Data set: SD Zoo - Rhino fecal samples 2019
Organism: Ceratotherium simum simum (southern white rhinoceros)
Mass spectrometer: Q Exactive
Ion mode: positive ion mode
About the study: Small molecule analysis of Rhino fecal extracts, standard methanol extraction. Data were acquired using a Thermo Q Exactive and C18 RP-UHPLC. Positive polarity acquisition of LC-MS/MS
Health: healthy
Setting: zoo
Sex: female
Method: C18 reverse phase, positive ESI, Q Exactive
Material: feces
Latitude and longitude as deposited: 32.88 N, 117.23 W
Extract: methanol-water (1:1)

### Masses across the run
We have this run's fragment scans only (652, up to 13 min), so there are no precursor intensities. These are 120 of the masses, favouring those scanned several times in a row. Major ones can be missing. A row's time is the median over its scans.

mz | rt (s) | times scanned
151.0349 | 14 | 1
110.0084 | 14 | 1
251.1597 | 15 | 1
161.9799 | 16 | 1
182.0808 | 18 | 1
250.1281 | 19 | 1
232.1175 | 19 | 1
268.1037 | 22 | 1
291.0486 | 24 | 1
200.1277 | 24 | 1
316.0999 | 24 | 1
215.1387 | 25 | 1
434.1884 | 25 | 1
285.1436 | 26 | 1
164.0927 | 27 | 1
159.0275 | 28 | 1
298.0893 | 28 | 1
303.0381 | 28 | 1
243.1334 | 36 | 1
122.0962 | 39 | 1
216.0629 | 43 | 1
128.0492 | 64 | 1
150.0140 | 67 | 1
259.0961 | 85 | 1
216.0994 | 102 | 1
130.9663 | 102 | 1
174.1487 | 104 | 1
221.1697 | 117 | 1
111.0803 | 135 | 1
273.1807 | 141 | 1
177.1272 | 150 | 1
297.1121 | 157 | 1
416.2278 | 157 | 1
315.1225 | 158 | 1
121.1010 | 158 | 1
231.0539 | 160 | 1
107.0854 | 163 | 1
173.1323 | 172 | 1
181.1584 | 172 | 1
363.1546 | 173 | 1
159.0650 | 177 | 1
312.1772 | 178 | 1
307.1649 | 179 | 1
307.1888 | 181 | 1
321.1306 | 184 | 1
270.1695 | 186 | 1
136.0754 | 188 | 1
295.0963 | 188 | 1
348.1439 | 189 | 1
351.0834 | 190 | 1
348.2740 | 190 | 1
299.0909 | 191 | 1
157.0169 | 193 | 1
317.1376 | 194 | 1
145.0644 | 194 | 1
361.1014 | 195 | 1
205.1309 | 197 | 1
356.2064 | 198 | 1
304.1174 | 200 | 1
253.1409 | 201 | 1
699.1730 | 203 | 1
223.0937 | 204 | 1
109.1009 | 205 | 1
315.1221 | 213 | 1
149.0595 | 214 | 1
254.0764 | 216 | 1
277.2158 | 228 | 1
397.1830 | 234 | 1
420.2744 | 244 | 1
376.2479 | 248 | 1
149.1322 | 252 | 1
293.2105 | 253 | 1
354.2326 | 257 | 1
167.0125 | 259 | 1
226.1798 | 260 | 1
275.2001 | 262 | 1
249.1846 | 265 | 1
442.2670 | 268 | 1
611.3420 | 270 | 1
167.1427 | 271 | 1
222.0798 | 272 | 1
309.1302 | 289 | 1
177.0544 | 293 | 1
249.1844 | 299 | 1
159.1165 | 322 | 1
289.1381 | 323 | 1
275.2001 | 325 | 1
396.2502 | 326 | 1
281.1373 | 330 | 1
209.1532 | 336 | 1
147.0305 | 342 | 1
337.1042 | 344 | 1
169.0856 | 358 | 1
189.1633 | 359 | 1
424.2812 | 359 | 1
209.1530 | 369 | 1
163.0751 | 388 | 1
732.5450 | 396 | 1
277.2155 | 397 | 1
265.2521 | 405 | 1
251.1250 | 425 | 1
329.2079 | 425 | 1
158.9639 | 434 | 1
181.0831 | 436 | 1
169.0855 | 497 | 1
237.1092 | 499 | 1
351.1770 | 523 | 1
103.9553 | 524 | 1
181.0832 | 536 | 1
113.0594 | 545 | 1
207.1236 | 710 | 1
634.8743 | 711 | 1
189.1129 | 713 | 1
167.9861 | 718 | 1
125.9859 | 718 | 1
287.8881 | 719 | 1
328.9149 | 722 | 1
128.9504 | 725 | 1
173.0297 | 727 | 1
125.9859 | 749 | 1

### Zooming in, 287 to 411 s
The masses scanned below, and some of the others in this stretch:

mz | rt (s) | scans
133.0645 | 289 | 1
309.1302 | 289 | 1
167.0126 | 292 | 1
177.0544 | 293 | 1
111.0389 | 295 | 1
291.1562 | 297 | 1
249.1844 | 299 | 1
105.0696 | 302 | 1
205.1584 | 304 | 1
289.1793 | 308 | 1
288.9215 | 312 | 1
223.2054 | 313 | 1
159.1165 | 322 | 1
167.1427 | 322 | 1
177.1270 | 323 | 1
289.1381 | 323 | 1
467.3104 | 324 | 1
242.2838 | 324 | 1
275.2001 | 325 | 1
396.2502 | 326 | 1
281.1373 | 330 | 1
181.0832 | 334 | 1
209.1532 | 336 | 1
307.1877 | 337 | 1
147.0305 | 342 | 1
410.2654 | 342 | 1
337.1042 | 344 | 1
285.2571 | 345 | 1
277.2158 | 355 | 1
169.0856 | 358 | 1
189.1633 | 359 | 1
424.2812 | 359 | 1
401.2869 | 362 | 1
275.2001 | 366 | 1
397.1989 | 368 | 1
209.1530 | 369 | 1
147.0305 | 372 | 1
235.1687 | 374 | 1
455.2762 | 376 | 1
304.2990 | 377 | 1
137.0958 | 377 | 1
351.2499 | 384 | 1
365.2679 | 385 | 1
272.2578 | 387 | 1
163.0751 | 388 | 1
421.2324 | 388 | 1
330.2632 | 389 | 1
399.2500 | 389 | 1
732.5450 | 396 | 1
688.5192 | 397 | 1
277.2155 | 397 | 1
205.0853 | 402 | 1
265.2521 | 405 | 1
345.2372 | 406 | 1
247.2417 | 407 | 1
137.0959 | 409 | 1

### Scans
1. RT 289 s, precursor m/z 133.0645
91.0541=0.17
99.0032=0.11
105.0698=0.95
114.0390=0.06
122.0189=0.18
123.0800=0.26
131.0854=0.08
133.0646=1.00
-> The ion is C9H9O+. (p = 1.00).
Annotated peaks: m/z 133.0646 precursor | m/z 105.0698 C8H9+ (loss of CO) | m/z 91.0541 C7H7+ (loss of C2H2O)

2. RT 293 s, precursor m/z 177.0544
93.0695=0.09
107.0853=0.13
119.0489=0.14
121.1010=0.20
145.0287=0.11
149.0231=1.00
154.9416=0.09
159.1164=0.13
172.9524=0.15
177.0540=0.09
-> The ion is C10H9O3+. (p = 0.96).
Annotated peaks: m/z 177.0540 precursor | m/z 149.0231 C8H5O3+ (loss of C2H4) | m/z 145.0287 C9H5O2+ (loss of CH4O) | m/z 119.0489 C8H7O+ (loss of C2H2O2) | m/z 93.0695 C7H9+ (loss of C3O3)
Candidates for C10H10O4 [M+H-H2O]+, with the chance of each: 0.18 Monoethyl phthalate, CCOC(=O)c1ccccc1C(=O)O | 0.82 none of these

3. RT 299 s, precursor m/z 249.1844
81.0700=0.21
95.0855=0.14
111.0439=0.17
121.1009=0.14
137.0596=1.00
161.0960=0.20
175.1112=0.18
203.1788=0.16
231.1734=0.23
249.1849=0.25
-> The ion is C16H25O2+. (p = 0.99).
Annotated peaks: m/z 249.1849 precursor | m/z 231.1734 C16H23O+ (loss of H2O) | m/z 203.1788 C15H23+ (loss of CH2O2) | m/z 175.1112 C12H15O+ (loss of C4H10O) | m/z 161.0960 C11H13O+ (loss of C5H12O) | m/z 137.0596 C8H9O2+ (loss of C8H16) | m/z 121.1009 C9H13+ (loss of C7H12O2) | m/z 111.0439 C6H7O2+ (loss of C10H18) | m/z 95.0855 C7H11+ (loss of C9H14O2) | m/z 81.0700 C6H9+ (loss of C10H16O2)

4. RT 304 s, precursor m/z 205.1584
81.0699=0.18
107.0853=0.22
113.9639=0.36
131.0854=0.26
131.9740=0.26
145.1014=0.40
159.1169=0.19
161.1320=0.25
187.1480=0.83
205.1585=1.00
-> The ion is C14H21O+. (p = 1.00).
Annotated peaks: m/z 205.1585 precursor | m/z 187.1480 C14H19+ (loss of H2O) | m/z 161.1320 C12H17+ (loss of C2H4O) | m/z 159.1169 C12H15+ (loss of C2H6O) | m/z 145.1014 C11H13+ (loss of C3H8O) | m/z 131.0854 C10H11+ (loss of C4H10O) | m/z 107.0853 C8H11+ (loss of C6H10O) | m/z 81.0699 C6H9+ (loss of C8H12O)

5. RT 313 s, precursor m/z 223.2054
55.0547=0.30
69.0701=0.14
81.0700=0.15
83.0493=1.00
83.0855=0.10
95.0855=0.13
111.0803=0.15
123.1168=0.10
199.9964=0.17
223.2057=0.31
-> The ion is C15H27O+. (p = 1.00).
Annotated peaks: m/z 223.2057 precursor | m/z 123.1168 C9H15+ (loss of C6H12O) | m/z 111.0803 C7H11O+ (loss of C8H16) | m/z 95.0855 C7H11+ (loss of C8H16O) | m/z 83.0855 C6H11+ (loss of C9H16O) | m/z 83.0493 C5H7O+ (loss of C10H20) | m/z 81.0700 C6H9+ (loss of C9H18O) | m/z 69.0701 C5H9+ (loss of C10H18O) | m/z 55.0547 C4H7+ (loss of C11H20O)

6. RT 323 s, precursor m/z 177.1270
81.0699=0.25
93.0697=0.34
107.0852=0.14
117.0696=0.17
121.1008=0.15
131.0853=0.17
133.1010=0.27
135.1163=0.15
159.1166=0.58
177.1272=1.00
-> The ion is C12H17O+. (p = 1.00).
Annotated peaks: m/z 177.1272 precursor | m/z 159.1166 C12H15+ (loss of H2O) | m/z 135.1163 C10H15+ (loss of C2H2O) | m/z 133.1010 C10H13+ (loss of C2H4O) | m/z 131.0853 C10H11+ (loss of C2H6O) | m/z 121.1008 C9H13+ (loss of C3H4O) | m/z 117.0696 C9H9+ (loss of C3H8O) | m/z 107.0852 C8H11+ (loss of C4H6O) | m/z 93.0697 C7H9+ (loss of C5H8O) | m/z 81.0699 C6H9+ (loss of C6H8O)

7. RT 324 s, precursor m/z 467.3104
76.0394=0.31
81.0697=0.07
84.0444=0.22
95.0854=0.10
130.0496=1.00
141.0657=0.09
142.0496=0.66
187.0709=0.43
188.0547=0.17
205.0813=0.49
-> Likely formula C25H42N2O6 ([M+H]+, ion C25H43N2O6+). (p = 0.93). Likely class: Carboxylic acids and derivatives.
Annotated peaks: m/z 205.0813 C7H13N2O5+ | m/z 188.0547 C7H10NO5+ | m/z 187.0709 C7H11N2O4+ | m/z 142.0496 C6H8NO3+ | m/z 141.0657 C6H9N2O2+ | m/z 130.0496 C5H8NO3+ | m/z 95.0854 C7H11+ | m/z 84.0444 C4H6NO+ | m/z 81.0697 C6H9+ | m/z 76.0394 C2H6NO2+

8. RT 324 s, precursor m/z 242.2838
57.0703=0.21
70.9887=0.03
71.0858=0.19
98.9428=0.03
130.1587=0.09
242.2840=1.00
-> The ion is C16H36N+. (p = 1.00). Likely class: Organonitrogen compounds.
Annotated peaks: m/z 242.2840 precursor | m/z 130.1587 C8H20N+ (loss of C8H16) | m/z 71.0858 C5H11+ (loss of C11H25N) | m/z 57.0703 C4H9+ (loss of C12H27N)

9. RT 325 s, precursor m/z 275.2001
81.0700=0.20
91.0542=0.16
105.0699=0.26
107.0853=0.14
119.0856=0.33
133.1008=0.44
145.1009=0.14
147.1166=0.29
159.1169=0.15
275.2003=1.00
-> The ion is C18H27O2+. (p = 1.00). Likely class: Fatty Acyls.
Annotated peaks: m/z 275.2003 precursor | m/z 159.1169 C12H15+ (loss of C6H12O2) | m/z 147.1166 C11H15+ (loss of C7H12O2) | m/z 145.1009 C11H13+ (loss of C7H14O2) | m/z 133.1008 C10H13+ (loss of C8H14O2) | m/z 119.0856 C9H11+ (loss of C9H16O2) | m/z 107.0853 C8H11+ (loss of C10H16O2) | m/z 105.0699 C8H9+ (loss of C10H18O2) | m/z 91.0542 C7H7+ (loss of C11H20O2) | m/z 81.0700 C6H9+ (loss of C12H18O2)

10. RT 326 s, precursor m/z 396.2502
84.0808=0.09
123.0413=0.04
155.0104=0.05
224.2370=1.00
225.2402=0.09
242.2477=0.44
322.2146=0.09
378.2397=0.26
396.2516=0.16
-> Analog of LPE O-16:1; mass difference -42.0470, -C3H6. Likely C18H38NO6P, observed as [M+H]+. Probably C3H6 fewer (shorter chain); the site is not known.
Annotated peaks: m/z 396.2516 precursor | m/z 378.2397 C18H37NO5P+ (loss of H2O) | m/z 322.2146 C15H33NO4P+ (loss of C3H6O2) | m/z 242.2477 C15H32NO+ (loss of C3H7O5P) | m/z 224.2370 C15H30N+ (loss of C3H9O6P) | m/z 155.0104 C3H8O5P+ | m/z 84.0808 C5H10N+

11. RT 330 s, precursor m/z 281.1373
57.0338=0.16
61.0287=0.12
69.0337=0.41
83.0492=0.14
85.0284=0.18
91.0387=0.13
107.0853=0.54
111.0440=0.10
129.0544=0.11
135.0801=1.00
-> The ion is C15H21O5+. (p = 1.00).
Annotated peaks: m/z 135.0801 C9H11O+ (loss of C6H10O4) | m/z 129.0544 C6H9O3+ (loss of C9H12O2) | m/z 111.0440 C6H7O2+ (loss of C9H14O3) | m/z 107.0853 C8H11+ (loss of C7H10O5) | m/z 91.0387 C3H7O3+ (loss of C12H14O2) | m/z 85.0284 C4H5O2+ (loss of C11H16O3) | m/z 83.0492 C5H7O+ (loss of C10H14O4) | m/z 69.0337 C4H5O+ | m/z 61.0287 C2H5O2+ | m/z 57.0338 C3H5O+
Candidates for C15H22O6 [M+H-H2O]+, with the chance of each: 0.27 Cc1ccc(C2OC(CO)C(O)C(C(O)CO)O2)cc1C | 0.09 Cc1ccc(C2OCC(O)C(C(O)C(O)CO)O2)cc1C | 0.07 Cc1ccc(C2OCC(O)C(C(O)C(O)CO)O2)c(C)c1 | 0.57 none of these

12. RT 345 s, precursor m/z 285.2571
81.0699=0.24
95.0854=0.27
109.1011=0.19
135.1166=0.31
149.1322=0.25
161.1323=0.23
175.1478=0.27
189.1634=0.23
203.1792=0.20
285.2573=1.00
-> The ion is C21H33+. (p = 1.00). Likely class: Steroids and steroid derivatives.
Annotated peaks: m/z 285.2573 precursor | m/z 203.1792 C15H23+ (loss of C6H10) | m/z 189.1634 C14H21+ (loss of C7H12) | m/z 175.1478 C13H19+ (loss of C8H14) | m/z 161.1323 C12H17+ (loss of C9H16) | m/z 149.1322 C11H17+ (loss of C10H16) | m/z 135.1166 C10H15+ (loss of C11H18) | m/z 109.1011 C8H13+ (loss of C13H20) | m/z 95.0854 C7H11+ (loss of C14H22) | m/z 81.0699 C6H9+
Candidates, with the chance of each: 0.41 pregnanediol, CC(O)C1CCC2C3CCC4CC(O)CCC4(C)C3CCC12C as [M+H-2H2O]+ | 0.04 5alpha-pregnene-3beta-ol, C=CC1CCC2C3CCC4CC(O)CCC4(C)C3CCC12C as [M+H-H2O]+ | 0.55 none of these

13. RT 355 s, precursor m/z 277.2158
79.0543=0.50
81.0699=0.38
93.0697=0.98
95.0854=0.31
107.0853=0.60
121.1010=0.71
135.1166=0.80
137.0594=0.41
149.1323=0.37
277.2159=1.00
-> The ion is C18H29O2+. (p = 1.00).
Annotated peaks: m/z 277.2159 precursor | m/z 149.1323 C11H17+ (loss of C7H12O2) | m/z 137.0594 C8H9O2+ (loss of C10H20) | m/z 135.1166 C10H15+ (loss of C8H14O2) | m/z 121.1010 C9H13+ (loss of C9H16O2) | m/z 107.0853 C8H11+ (loss of C10H18O2) | m/z 95.0854 C7H11+ (loss of C11H18O2) | m/z 93.0697 C7H9+ (loss of C11H20O2) | m/z 81.0699 C6H9+ (loss of C12H20O2) | m/z 79.0543 C6H7+ (loss of C12H22O2)

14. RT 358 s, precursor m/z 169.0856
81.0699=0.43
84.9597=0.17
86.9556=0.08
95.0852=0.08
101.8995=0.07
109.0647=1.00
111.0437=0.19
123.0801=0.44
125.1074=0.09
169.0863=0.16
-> Likely formula C9H12O3 ([M+H]+, ion C9H13O3+). (p = 0.86).
Annotated peaks: m/z 169.0863 precursor | m/z 123.0801 C8H11O+ (loss of CH2O2) | m/z 111.0437 C6H7O2+ (loss of C3H6O) | m/z 109.0647 C7H9O+ (loss of C2H4O2) | m/z 95.0852 C7H11+ (loss of C2H2O3) | m/z 81.0699 C6H9+ (loss of C3H4O3)
Candidates for C9H12O3 [M+H]+, with the chance of each: 0.18 3-methyl-2-(3-oxobutyl)-2H-furan-5-one, CC(=O)CCC1OC(=O)C=C1C | 0.14 3,5-dimethyl-5-(2-oxopropyl)furan-2-one, CC(=O)CC1(C)C=C(C)C(=O)O1 | 0.07 CC(=O)CCC1=C(C)COC1=O (in silico) | 0.03 CC(=O)CC1OC(=O)C(C)=C1C (in silico) | 0.58 none of these

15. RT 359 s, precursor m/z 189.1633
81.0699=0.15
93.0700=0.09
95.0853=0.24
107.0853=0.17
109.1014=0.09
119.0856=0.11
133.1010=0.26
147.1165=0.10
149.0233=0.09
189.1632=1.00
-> The ion is C14H21+. (p = 1.00).
Annotated peaks: m/z 189.1632 precursor | m/z 147.1165 C11H15+ (loss of C3H6) | m/z 133.1010 C10H13+ (loss of C4H8) | m/z 119.0856 C9H11+ (loss of C5H10) | m/z 109.1014 C8H13+ (loss of C6H8) | m/z 107.0853 C8H11+ (loss of C6H10) | m/z 95.0853 C7H11+ (loss of C7H10) | m/z 93.0700 C7H9+ (loss of C7H12) | m/z 81.0699 C6H9+ (loss of C8H12)

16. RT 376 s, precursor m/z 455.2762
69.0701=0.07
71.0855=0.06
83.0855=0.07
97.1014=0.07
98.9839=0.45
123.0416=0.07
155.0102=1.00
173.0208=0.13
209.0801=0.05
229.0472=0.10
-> Likely formula C21H43O8P ([M+H]+, ion C21H44O8P+). (p = 0.96). Likely class: Glycerophospholipids.
Annotated peaks: m/z 229.0472 C6H14O7P+ | m/z 209.0801 C11H13O4+ | m/z 173.0208 C3H10O6P+ | m/z 155.0102 C3H8O5P+ | m/z 98.9839 H4O4P+ | m/z 97.1014 C7H13+ | m/z 83.0855 C6H11+ | m/z 71.0855 C5H11+ | m/z 69.0701 C5H9+

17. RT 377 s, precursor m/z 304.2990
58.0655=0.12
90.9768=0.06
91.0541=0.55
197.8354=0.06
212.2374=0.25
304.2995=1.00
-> Benzododecinium, CCCCCCCCCCCC[N+](C)(C)Cc1ccccc1 or a close isomer (C21H38N, [M]+). (p = 0.96). Likely class: Benzene and substituted derivatives.
Annotated peaks: m/z 304.2995 precursor | m/z 212.2374 C14H30N+ (loss of C7H8) | m/z 91.0541 C7H7+ | m/z 58.0655 C3H8N+

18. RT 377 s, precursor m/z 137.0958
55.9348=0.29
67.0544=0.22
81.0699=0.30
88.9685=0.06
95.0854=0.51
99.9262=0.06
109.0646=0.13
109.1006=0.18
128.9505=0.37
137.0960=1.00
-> The ion is C9H13O+. (p = 1.00).
Annotated peaks: m/z 137.0960 precursor | m/z 109.1006 C8H13+ (loss of CO) | m/z 109.0646 C7H9O+ (loss of C2H4) | m/z 95.0854 C7H11+ (loss of C2H2O) | m/z 81.0699 C6H9+ (loss of C3H4O) | m/z 67.0544 C5H7+ (loss of C4H6O)

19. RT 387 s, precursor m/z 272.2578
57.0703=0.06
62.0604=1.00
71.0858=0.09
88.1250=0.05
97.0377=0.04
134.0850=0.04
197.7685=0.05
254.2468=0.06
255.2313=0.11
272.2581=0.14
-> [M+H]+ of NAE 14:0, C16H33NO2 (rule-based lipid annotation).
Annotated peaks: m/z 272.2581 precursor | m/z 255.2313 C16H31O2+ (loss of NH3) | m/z 254.2468 C16H32NO+ (loss of H2O) | m/z 71.0858 C5H11+ | m/z 62.0604 C2H8NO+ | m/z 57.0703 C4H9+

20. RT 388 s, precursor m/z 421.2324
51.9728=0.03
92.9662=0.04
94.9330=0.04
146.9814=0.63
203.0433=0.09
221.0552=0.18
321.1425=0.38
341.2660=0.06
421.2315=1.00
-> Likely formula C18H39O7P ([M+Na]+, ion C18H39NaO7P+). (p = 0.99). Likely class: Organic phosphoric acids and derivatives.
Annotated peaks: m/z 421.2315 precursor | m/z 341.2660 C18H38NaO4+ (loss of HPO3) | m/z 321.1425 C12H27NaO6P+ (loss of C6H12O) | m/z 221.0552 C6H15NaO5P+ | m/z 203.0433 C6H13NaO4P+ | m/z 146.9814 C2H5NaO4P+
Candidates for C18H39O7P [M+Na]+, with the chance of each: 0.17 Tri(butoxyethyl)phosphate, CCCCOCCOP(=O)(OCCOCCCC)OCCOCCCC | 0.83 none of these

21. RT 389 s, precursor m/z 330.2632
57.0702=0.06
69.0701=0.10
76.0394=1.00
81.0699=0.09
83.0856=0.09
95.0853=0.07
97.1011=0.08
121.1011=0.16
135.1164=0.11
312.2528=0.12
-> Putatively 3-hydroxyhexadecanoyl glycine (C18H35NO4, [M+H]+): CCCCCCCCCCCCCC(O)CC(=O)NCC(=O)O Chain isomers are possible. Compound class: Carboxylic acids and derivatives.
Annotated peaks: m/z 312.2528 C18H34NO3+ (loss of H2O) | m/z 135.1164 C10H15+ | m/z 121.1011 C9H13+ | m/z 97.1011 C7H13+ | m/z 95.0853 C7H11+ | m/z 83.0856 C6H11+ | m/z 81.0699 C6H9+ | m/z 76.0394 C2H6NO2+ | m/z 69.0701 C5H9+ | m/z 57.0702 C4H9+

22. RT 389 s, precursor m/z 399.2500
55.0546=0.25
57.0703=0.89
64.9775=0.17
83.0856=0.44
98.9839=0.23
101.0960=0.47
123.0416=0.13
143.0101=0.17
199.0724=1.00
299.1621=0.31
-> Comes out with scan 20, and together they fit one molecule, C18H39O7P, as [M+Na]+ there and [M+H]+ here. [M+H]+ of C18H39O7P: Tri(butoxyethyl)phosphate, CCCCOCCOP(=O)(OCCOCCCC)OCCOCCCC. (p = 0.96). Likely class: Organic phosphoric acids and derivatives.
Annotated peaks: m/z 299.1621 C12H28O6P+ from *OP(=O)(OCCOCCCC)OCCOCCCC | m/z 199.0724 C6H16O5P+ | m/z 143.0101 C2H8O5P+ | m/z 101.0960 C6H13O+ from *CCOCCCC | m/z 98.9839 H4O4P+ | m/z 83.0856 C6H11+ | m/z 57.0703 C4H9+ from *CCCC | m/z 55.0546 C4H7+
Candidates for C18H39O7P [M+H]+, with the chance of each: 0.96 Tri(butoxyethyl)phosphate, CCCCOCCOP(=O)(OCCOCCCC)OCCOCCCC | 0.04 none of these

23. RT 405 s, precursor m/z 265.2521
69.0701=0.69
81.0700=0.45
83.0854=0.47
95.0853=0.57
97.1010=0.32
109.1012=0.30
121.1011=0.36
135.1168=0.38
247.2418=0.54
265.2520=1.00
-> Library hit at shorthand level: FA 18:1 | C18H34O2 | [M+H-H2O]+. (fatty acid).
Annotated peaks: m/z 265.2520 precursor | m/z 247.2418 C18H31+ (loss of H2O) | m/z 135.1168 C10H15+ (loss of C8H18O) | m/z 121.1011 C9H13+ (loss of C9H20O) | m/z 109.1012 C8H13+ (loss of C10H20O) | m/z 97.1010 C7H13+ (loss of C11H20O) | m/z 95.0853 C7H11+ (loss of C11H22O) | m/z 83.0854 C6H11+ (loss of C12H22O) | m/z 81.0700 C6H9+ (loss of C12H24O) | m/z 69.0701 C5H9+ (loss of C13H24O)

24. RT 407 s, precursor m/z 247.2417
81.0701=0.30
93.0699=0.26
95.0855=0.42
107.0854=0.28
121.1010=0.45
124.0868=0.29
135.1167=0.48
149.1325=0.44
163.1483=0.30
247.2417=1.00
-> Appears at about the same time as scan 23, and the two masses fit one molecule, C18H34O2, as [M+H-H2O]+ there and [M+H-2H2O]+ here. That would make the ion C18H31+.
Annotated peaks: m/z 247.2417 precursor | m/z 163.1483 C12H19+ (loss of C6H12) | m/z 149.1325 C11H17+ (loss of C7H14) | m/z 135.1167 C10H15+ (loss of C8H16) | m/z 121.1010 C9H13+ (loss of C9H18) | m/z 107.0854 C8H11+ (loss of C10H20) | m/z 95.0855 C7H11+ (loss of C11H20) | m/z 93.0699 C7H9+ (loss of C11H22) | m/z 81.0701 C6H9+ (loss of C12H22)

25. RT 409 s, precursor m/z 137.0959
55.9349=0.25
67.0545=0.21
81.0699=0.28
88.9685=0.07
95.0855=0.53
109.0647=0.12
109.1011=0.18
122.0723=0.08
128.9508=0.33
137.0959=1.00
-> The ion is C9H13O+. (p = 1.00).
Annotated peaks: m/z 137.0959 precursor | m/z 122.0723 C8H10O+• | m/z 109.1011 C8H13+ (loss of CO) | m/z 109.0647 C7H9O+ (loss of C2H4) | m/z 95.0855 C7H11+ (loss of C2H2O) | m/z 81.0699 C6H9+ (loss of C3H4O) | m/z 67.0545 C5H7+ (loss of C4H6O)

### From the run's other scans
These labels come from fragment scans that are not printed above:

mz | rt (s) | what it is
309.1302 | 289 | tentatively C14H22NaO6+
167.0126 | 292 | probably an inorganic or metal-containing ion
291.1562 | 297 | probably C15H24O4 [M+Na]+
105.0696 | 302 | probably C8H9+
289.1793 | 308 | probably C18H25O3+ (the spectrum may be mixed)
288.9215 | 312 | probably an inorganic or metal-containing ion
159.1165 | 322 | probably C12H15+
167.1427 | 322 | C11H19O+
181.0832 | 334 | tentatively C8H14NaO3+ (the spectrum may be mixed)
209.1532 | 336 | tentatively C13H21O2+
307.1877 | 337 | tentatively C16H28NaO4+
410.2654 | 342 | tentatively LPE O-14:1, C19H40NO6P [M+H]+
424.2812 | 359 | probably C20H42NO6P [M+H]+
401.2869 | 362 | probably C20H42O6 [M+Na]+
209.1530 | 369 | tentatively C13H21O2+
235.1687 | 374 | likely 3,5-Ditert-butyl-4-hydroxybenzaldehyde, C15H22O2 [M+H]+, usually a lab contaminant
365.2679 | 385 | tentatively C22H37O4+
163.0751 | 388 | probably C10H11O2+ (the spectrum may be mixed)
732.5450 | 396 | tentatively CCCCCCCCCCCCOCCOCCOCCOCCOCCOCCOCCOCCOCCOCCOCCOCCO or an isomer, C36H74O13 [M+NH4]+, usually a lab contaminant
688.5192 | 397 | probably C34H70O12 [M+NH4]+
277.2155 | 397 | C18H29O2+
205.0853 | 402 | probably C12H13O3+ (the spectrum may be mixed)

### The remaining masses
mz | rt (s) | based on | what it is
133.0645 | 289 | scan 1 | C9H9O+
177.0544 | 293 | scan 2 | C10H9O3+
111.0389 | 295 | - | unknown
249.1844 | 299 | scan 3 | C16H25O2+
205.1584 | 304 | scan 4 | C14H21O+
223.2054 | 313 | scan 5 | C15H27O+
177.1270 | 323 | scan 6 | C12H17O+
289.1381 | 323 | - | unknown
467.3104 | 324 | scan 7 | probably C25H42N2O6 [M+H]+
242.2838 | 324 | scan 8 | C16H36N+
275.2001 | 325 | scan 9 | C18H27O2+
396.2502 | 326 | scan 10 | probably C18H38NO6P [M+H]+
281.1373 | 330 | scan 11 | C15H21O5+
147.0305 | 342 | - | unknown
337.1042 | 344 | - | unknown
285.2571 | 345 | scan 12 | C21H33+
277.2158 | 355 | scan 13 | C18H29O2+
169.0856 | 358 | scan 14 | probably C9H12O3 [M+H]+
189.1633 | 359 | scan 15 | C14H21+
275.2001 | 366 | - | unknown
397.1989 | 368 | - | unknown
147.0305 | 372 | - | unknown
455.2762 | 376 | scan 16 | probably C21H43O8P [M+H]+
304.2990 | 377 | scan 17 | Benzododecinium or an isomer, C21H38N [M]+, usually a lab contaminant
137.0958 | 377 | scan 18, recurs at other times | C9H13O+ (perhaps background, or a peak's tail)
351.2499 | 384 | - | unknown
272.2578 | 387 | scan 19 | NAE 14:0, C16H33NO2 [M+H]+
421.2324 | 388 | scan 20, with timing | probably [M+Na]+ of the molecule that gives 399.2500 (Tri(butoxyethyl)phosphate), usually a lab contaminant
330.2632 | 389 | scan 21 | putatively 3-hydroxyhexadecanoyl glycine or an isomer, C18H35NO4 [M+H]+
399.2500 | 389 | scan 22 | Tri(butoxyethyl)phosphate, C18H39O7P [M+H]+, usually a lab contaminant
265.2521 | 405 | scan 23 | putatively FA 18:1, C18H34O2 [M+H-H2O]+
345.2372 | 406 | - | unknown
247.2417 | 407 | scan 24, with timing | probably [M+H-2H2O]+ of the molecule that gives 265.2521 (putatively FA 18:1)
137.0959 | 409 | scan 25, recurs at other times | C9H13O+ (perhaps background, or a peak's tail)

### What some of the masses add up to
- At 389 s, 2 masses probably come from one molecule, Tri(butoxyethyl)phosphate (C18H39O7P), usually a lab contaminant: 399.2500 [M+H]+ and 421.2324 [M+Na]+.
- At 405 s, 2 masses probably come from one molecule, putatively FA 18:1 (C18H34O2): 265.2521 [M+H-H2O]+ and 247.2417 [M+H-2H2O]+.